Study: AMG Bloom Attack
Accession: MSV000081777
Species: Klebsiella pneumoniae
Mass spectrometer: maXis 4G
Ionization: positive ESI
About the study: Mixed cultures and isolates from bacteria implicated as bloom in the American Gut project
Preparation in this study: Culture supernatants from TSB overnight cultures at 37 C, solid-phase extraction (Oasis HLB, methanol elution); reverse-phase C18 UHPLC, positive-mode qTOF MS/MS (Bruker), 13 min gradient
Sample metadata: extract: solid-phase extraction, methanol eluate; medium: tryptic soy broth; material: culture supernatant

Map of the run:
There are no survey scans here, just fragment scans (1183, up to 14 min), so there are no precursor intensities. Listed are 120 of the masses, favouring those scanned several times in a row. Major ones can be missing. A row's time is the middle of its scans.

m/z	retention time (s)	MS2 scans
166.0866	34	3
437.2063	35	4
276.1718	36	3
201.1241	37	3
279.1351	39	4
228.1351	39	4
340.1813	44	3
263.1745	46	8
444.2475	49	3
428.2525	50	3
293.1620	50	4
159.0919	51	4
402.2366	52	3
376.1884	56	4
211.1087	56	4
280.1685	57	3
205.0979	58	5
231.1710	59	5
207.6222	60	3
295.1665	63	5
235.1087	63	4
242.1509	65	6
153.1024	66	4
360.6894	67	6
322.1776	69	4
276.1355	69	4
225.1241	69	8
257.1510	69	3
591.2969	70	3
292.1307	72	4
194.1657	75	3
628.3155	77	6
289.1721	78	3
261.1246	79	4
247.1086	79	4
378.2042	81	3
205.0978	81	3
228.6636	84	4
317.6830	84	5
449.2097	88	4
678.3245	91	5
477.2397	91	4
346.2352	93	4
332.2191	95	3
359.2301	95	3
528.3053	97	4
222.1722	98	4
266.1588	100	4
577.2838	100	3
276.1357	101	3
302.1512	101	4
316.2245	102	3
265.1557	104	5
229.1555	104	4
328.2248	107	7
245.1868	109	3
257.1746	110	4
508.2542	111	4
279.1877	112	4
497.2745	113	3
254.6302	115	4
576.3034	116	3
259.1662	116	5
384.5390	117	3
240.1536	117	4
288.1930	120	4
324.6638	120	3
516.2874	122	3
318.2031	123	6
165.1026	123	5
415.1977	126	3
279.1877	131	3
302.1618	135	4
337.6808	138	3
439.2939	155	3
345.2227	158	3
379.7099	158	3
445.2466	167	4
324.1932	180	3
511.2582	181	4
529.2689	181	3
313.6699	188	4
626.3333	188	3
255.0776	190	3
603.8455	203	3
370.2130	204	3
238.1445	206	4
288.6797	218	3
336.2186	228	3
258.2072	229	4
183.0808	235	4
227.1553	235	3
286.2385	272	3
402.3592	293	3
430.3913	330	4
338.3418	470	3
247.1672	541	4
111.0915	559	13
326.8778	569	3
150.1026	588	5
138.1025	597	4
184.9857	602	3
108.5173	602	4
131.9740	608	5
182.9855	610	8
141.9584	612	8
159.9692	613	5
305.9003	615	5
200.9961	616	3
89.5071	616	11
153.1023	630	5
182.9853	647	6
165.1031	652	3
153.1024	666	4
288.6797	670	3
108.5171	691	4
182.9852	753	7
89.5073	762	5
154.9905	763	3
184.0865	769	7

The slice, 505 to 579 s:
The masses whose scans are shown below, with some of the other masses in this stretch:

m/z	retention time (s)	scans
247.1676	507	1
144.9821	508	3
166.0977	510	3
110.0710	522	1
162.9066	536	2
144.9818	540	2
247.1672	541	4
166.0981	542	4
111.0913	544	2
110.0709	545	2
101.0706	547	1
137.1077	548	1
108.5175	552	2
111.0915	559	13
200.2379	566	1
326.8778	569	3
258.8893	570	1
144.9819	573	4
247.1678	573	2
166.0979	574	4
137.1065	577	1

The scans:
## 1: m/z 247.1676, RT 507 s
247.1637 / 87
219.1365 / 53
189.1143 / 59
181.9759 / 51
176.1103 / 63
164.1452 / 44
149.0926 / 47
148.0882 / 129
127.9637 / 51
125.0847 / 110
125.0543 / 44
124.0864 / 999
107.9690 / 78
Best ion formula, uncertain: C12H19N6+. A better scan would help confirm this.
Peaks:
  m/z 124.0864 C6H10N3+
  m/z 148.0882 C8H10N3+ (loss of C4H9N3)
  m/z 189.1143 C10H13N4+ (loss of C2H6N2)
  m/z 219.1365 C10H15N6+ (loss of C2H4)
  m/z 247.1637 precursor

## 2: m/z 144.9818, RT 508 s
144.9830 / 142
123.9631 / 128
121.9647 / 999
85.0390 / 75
Reads as inorganic or metal-containing ion.

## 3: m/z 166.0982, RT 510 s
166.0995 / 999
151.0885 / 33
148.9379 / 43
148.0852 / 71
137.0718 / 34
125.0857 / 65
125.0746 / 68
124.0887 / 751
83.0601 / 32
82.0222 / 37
Ranked ion formulas (unconfirmed): C8H12N3O+, score 0.74. If right, neutral C8H11N3O, [M+H]+. Assuming C8H12N3O+: assigned product ions: 148.0852 C8H10N3+, 137.0718 C7H9N2O+, 83.0601 C4H7N2+. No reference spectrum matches.

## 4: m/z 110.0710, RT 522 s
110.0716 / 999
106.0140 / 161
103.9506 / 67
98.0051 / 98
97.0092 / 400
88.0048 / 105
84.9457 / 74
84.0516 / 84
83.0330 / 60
Likely formula C5H7N3 ([M+H]+, ion C5H8N3+).

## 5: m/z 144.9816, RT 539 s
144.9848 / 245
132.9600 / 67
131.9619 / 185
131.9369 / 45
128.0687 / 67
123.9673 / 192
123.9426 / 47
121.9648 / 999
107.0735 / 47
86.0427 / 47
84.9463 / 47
Reads as inorganic or metal-containing ion.

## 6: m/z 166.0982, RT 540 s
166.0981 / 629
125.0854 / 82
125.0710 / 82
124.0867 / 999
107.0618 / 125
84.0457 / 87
Likely formula C8H11N3O ([M+H]+, ion C8H12N3O+).
Candidates for C8H11N3O [M+H]+, with the chance of each:
  N-(2,4-diaminophenyl)acetamide, CC(=O)Nc1ccc(N)cc1N 0.06
  CC(=O)Nc1ccc(C)c(N)n1 (in silico) 0.05
  CC(=O)Nc1nc(N)ccc1C (in silico) 0.04
  CC(=O)Nc1cc(C)cc(N)n1 (in silico) 0.04
  none of these 0.81
Peaks:
  m/z 84.0457 C4H6NO+ (loss of C4H6N2)
  m/z 107.0618 C6H7N2+ (loss of C2H5NO)
  m/z 124.0867 C6H10N3+ (loss of C2H2O)
  m/z 125.0710 C6H9N2O+ (loss of C2H3N)
  m/z 166.0981 precursor

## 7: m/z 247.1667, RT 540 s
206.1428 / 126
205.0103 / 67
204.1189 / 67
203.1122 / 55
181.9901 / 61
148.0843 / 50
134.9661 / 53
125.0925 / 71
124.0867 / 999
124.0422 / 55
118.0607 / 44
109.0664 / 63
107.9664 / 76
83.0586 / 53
Best ion formula, uncertain: C12H19N6+. A better scan would help confirm this.
Peaks:
  m/z 83.0586 C4H7N2+
  m/z 124.0867 C6H10N3+

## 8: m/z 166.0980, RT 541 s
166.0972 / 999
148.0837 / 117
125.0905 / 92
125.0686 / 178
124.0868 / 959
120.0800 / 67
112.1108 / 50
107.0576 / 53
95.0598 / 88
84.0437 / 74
Likely formula C8H11N3O ([M+H]+, ion C8H12N3O+). A better scan would help confirm this.
Candidates for C8H11N3O [M+H]+, with the chance of each:
  N-(2,5-dimethylpyrimidin-4-yl)acetamide, CC(=O)Nc1nc(C)ncc1C (in silico) 0.08
  CC(=O)Nc1cnc(C)nc1C (in silico) 0.04
  CC(=O)Nc1nc(C)cnc1C (in silico) 0.03
  none of these 0.85
Peaks:
  m/z 84.0437 C4H6NO+ (loss of C4H6N2)
  m/z 95.0598 C5H7N2+ (loss of C3H5NO)
  m/z 124.0868 C6H10N3+ (loss of C2H2O)
  m/z 166.0972 precursor

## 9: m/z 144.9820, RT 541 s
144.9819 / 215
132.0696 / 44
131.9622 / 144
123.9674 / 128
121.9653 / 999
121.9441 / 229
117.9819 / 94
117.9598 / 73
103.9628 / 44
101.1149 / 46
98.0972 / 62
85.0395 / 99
Reads as inorganic or metal-containing ion.

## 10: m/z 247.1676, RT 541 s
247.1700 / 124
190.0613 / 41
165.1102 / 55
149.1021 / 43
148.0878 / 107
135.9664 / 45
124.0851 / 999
Best ion formula, uncertain: C12H19N6+. A better scan would help confirm this.
Peaks:
  m/z 124.0851 C6H10N3+
  m/z 148.0878 C8H10N3+ (loss of C4H9N3)

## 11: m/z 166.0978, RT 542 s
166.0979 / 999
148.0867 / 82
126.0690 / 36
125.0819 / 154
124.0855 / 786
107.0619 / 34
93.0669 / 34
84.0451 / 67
Likely formula C8H11N3O ([M+H]+, ion C8H12N3O+).
Candidates for C8H11N3O [M+H]+, with the chance of each:
  N-(2,5-dimethylpyrimidin-4-yl)acetamide, CC(=O)Nc1nc(C)ncc1C (in silico) 0.09
  CC(=O)Nc1cnc(C)nc1C (in silico) 0.04
  CC(=O)Nc1nc(C)cnc1C (in silico) 0.04
  none of these 0.83
Peaks:
  m/z 84.0451 C4H6NO+ (loss of C4H6N2)
  m/z 107.0619 C6H7N2+ (loss of C2H5NO)
  m/z 124.0855 C6H10N3+ (loss of C2H2O)
  m/z 148.0867 C8H10N3+ (loss of H2O)
  m/z 166.0979 precursor

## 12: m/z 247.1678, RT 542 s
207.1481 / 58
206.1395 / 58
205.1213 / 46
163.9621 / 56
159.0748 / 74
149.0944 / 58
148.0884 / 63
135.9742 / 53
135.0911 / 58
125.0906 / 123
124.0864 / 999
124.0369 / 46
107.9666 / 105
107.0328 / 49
Best ion formula, uncertain: C12H19N6+. A better scan would help confirm this.
Peaks:
  m/z 124.0864 C6H10N3+
  m/z 135.0911 C8H11N2+
  m/z 205.1213 C9H13N6+ (loss of C3H6)
  m/z 206.1395 C10H16N5+ (loss of C2H3N)

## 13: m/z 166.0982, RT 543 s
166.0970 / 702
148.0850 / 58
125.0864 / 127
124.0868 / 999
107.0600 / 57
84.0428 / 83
Likely formula C8H11N3O ([M+H]+, ion C8H12N3O+).
Candidates for C8H11N3O [M+H]+, with the chance of each:
  N-(2,5-dimethylpyrimidin-4-yl)acetamide, CC(=O)Nc1nc(C)ncc1C (in silico) 0.09
  CC(=O)Nc1cnc(C)nc1C (in silico) 0.04
  CC(=O)Nc1nc(C)cnc1C (in silico) 0.04
  none of these 0.83
Peaks:
  m/z 84.0428 C4H6NO+ (loss of C4H6N2)
  m/z 107.0600 C6H7N2+ (loss of C2H5NO)
  m/z 124.0868 C6H10N3+ (loss of C2H2O)
  m/z 166.0970 precursor

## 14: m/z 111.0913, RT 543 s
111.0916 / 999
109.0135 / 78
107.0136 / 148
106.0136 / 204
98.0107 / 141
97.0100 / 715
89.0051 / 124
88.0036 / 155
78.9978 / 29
Best ion formula, uncertain: C6H11N2+. A better scan would help confirm this. Much of the strong signal is not assigned to this ion.

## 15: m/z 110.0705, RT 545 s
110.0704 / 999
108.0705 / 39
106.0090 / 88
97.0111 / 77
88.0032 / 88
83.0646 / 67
Best ion formula, uncertain: C5H8N3+. A better scan would help confirm this.

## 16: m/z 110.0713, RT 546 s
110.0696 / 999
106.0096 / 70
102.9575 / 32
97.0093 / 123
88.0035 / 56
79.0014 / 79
Likely formula C5H7N3 ([M+H]+, ion C5H8N3+).

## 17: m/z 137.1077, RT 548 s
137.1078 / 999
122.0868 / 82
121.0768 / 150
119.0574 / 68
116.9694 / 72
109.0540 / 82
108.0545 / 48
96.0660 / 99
[M+H]+ of C8H12N2; best candidate, uncertain: 2,3-Diethylpyrazine, CCc1nccnc1CC.

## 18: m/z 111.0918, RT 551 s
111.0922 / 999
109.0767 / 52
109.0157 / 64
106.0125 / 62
Best ion formula, uncertain: C6H11N2+. A better scan would help confirm this.

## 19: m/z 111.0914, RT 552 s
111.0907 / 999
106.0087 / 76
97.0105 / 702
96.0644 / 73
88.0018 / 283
Best ion formula, uncertain: C6H11N2+. A better scan would help confirm this.

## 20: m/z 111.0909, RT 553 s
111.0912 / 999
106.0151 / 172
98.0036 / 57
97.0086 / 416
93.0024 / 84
Best ion formula, uncertain: C6H11N2+. A better scan would help confirm this.

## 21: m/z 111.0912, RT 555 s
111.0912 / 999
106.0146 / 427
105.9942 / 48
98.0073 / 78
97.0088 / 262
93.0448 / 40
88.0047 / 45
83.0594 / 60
Best ion formula, uncertain: C6H11N2+. A better scan would help confirm this.

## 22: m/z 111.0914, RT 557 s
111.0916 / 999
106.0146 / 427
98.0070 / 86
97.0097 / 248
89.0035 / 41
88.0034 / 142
Best ion formula, uncertain: C6H11N2+. A better scan would help confirm this.

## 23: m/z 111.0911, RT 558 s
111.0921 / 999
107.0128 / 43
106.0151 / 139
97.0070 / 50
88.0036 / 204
Best ion formula, uncertain: C6H11N2+.

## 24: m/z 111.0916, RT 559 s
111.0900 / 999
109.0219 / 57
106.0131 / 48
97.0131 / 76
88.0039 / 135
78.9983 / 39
Best ion formula, uncertain: C6H11N2+.

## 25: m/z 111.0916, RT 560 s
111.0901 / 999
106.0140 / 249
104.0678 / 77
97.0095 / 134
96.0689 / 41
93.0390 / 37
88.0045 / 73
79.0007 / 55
Best ion formula, uncertain: C6H11N2+.

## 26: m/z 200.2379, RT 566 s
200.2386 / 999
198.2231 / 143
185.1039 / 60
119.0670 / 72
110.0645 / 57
Best ion formula, uncertain: C13H30N+.

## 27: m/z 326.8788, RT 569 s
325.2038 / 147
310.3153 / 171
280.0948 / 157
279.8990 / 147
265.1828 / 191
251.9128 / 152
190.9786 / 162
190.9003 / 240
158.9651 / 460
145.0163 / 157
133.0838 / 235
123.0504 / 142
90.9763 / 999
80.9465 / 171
Probably not a sample metabolite as such: salt cluster ion, C2H6O6Cl2Na4K+. A better scan would help confirm this.

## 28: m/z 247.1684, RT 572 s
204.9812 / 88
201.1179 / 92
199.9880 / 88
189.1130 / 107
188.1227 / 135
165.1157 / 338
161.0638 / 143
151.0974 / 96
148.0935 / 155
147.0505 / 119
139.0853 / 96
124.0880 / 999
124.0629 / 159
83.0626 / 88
Composition C12H19N6+; not identified further. A better scan would help confirm this.
Peaks:
  m/z 124.0880 C6H10N3+
  m/z 151.0974 C7H11N4+ (loss of C5H8N2)
  m/z 189.1130 C10H13N4+ (loss of C2H6N2)

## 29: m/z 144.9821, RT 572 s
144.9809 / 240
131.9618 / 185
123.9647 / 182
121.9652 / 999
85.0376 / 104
Reads as inorganic or metal-containing ion.

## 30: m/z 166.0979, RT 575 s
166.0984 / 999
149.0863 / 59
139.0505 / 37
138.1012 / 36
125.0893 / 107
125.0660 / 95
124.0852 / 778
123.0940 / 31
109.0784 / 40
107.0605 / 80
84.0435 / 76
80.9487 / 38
Likely formula C8H11N3O ([M+H]+, ion C8H12N3O+). A better scan would help confirm this.
Candidates for C8H11N3O [M+H]+, with the chance of each:
  N-(2,5-dimethylpyrimidin-4-yl)acetamide, CC(=O)Nc1nc(C)ncc1C (in silico) 0.08
  CC(=O)Nc1cnc(C)nc1C (in silico) 0.04
  CC(=O)Nc1nc(C)cnc1C (in silico) 0.03
  none of these 0.85
Peaks:
  m/z 84.0435 C4H6NO+ (loss of C4H6N2)
  m/z 107.0605 C6H7N2+ (loss of C2H5NO)
  m/z 124.0852 C6H10N3+ (loss of C2H2O)
  m/z 138.1012 C7H12N3+ (loss of CO)
  m/z 166.0984 precursor

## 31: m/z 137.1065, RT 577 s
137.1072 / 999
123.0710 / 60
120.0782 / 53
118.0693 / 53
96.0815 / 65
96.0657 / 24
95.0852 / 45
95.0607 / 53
Best ion formula, uncertain: C8H13N2+.

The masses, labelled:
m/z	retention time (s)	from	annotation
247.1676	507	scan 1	tentatively C12H19N6+
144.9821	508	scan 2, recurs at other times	probably an inorganic or metal-containing ion (perhaps background, or a peak's tail)
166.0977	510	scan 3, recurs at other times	unlabelled (perhaps background, or a peak's tail)
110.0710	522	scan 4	probably C5H7N3 [M+H]+
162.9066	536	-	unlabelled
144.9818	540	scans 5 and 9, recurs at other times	probably an inorganic or metal-containing ion (perhaps background, or a peak's tail)
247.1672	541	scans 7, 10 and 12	tentatively C12H19N6+
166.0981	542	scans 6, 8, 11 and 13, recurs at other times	probably C8H11N3O [M+H]+ (perhaps background, or a peak's tail)
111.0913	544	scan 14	tentatively C6H11N2+ (the spectrum may be mixed)
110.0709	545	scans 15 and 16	probably C5H7N3 [M+H]+
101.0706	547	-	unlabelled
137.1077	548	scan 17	tentatively 2,3-Diethylpyrazine, C8H12N2 [M+H]+
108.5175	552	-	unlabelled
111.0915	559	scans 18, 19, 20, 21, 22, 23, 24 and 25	tentatively C6H11N2+
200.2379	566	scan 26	tentatively C13H30N+
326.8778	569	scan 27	probably a salt cluster ion
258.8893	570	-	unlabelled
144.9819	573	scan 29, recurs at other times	probably an inorganic or metal-containing ion (perhaps background, or a peak's tail)
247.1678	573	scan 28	probably C12H19N6+
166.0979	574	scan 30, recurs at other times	probably C8H11N3O [M+H]+ (perhaps background, or a peak's tail)
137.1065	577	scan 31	tentatively C8H13N2+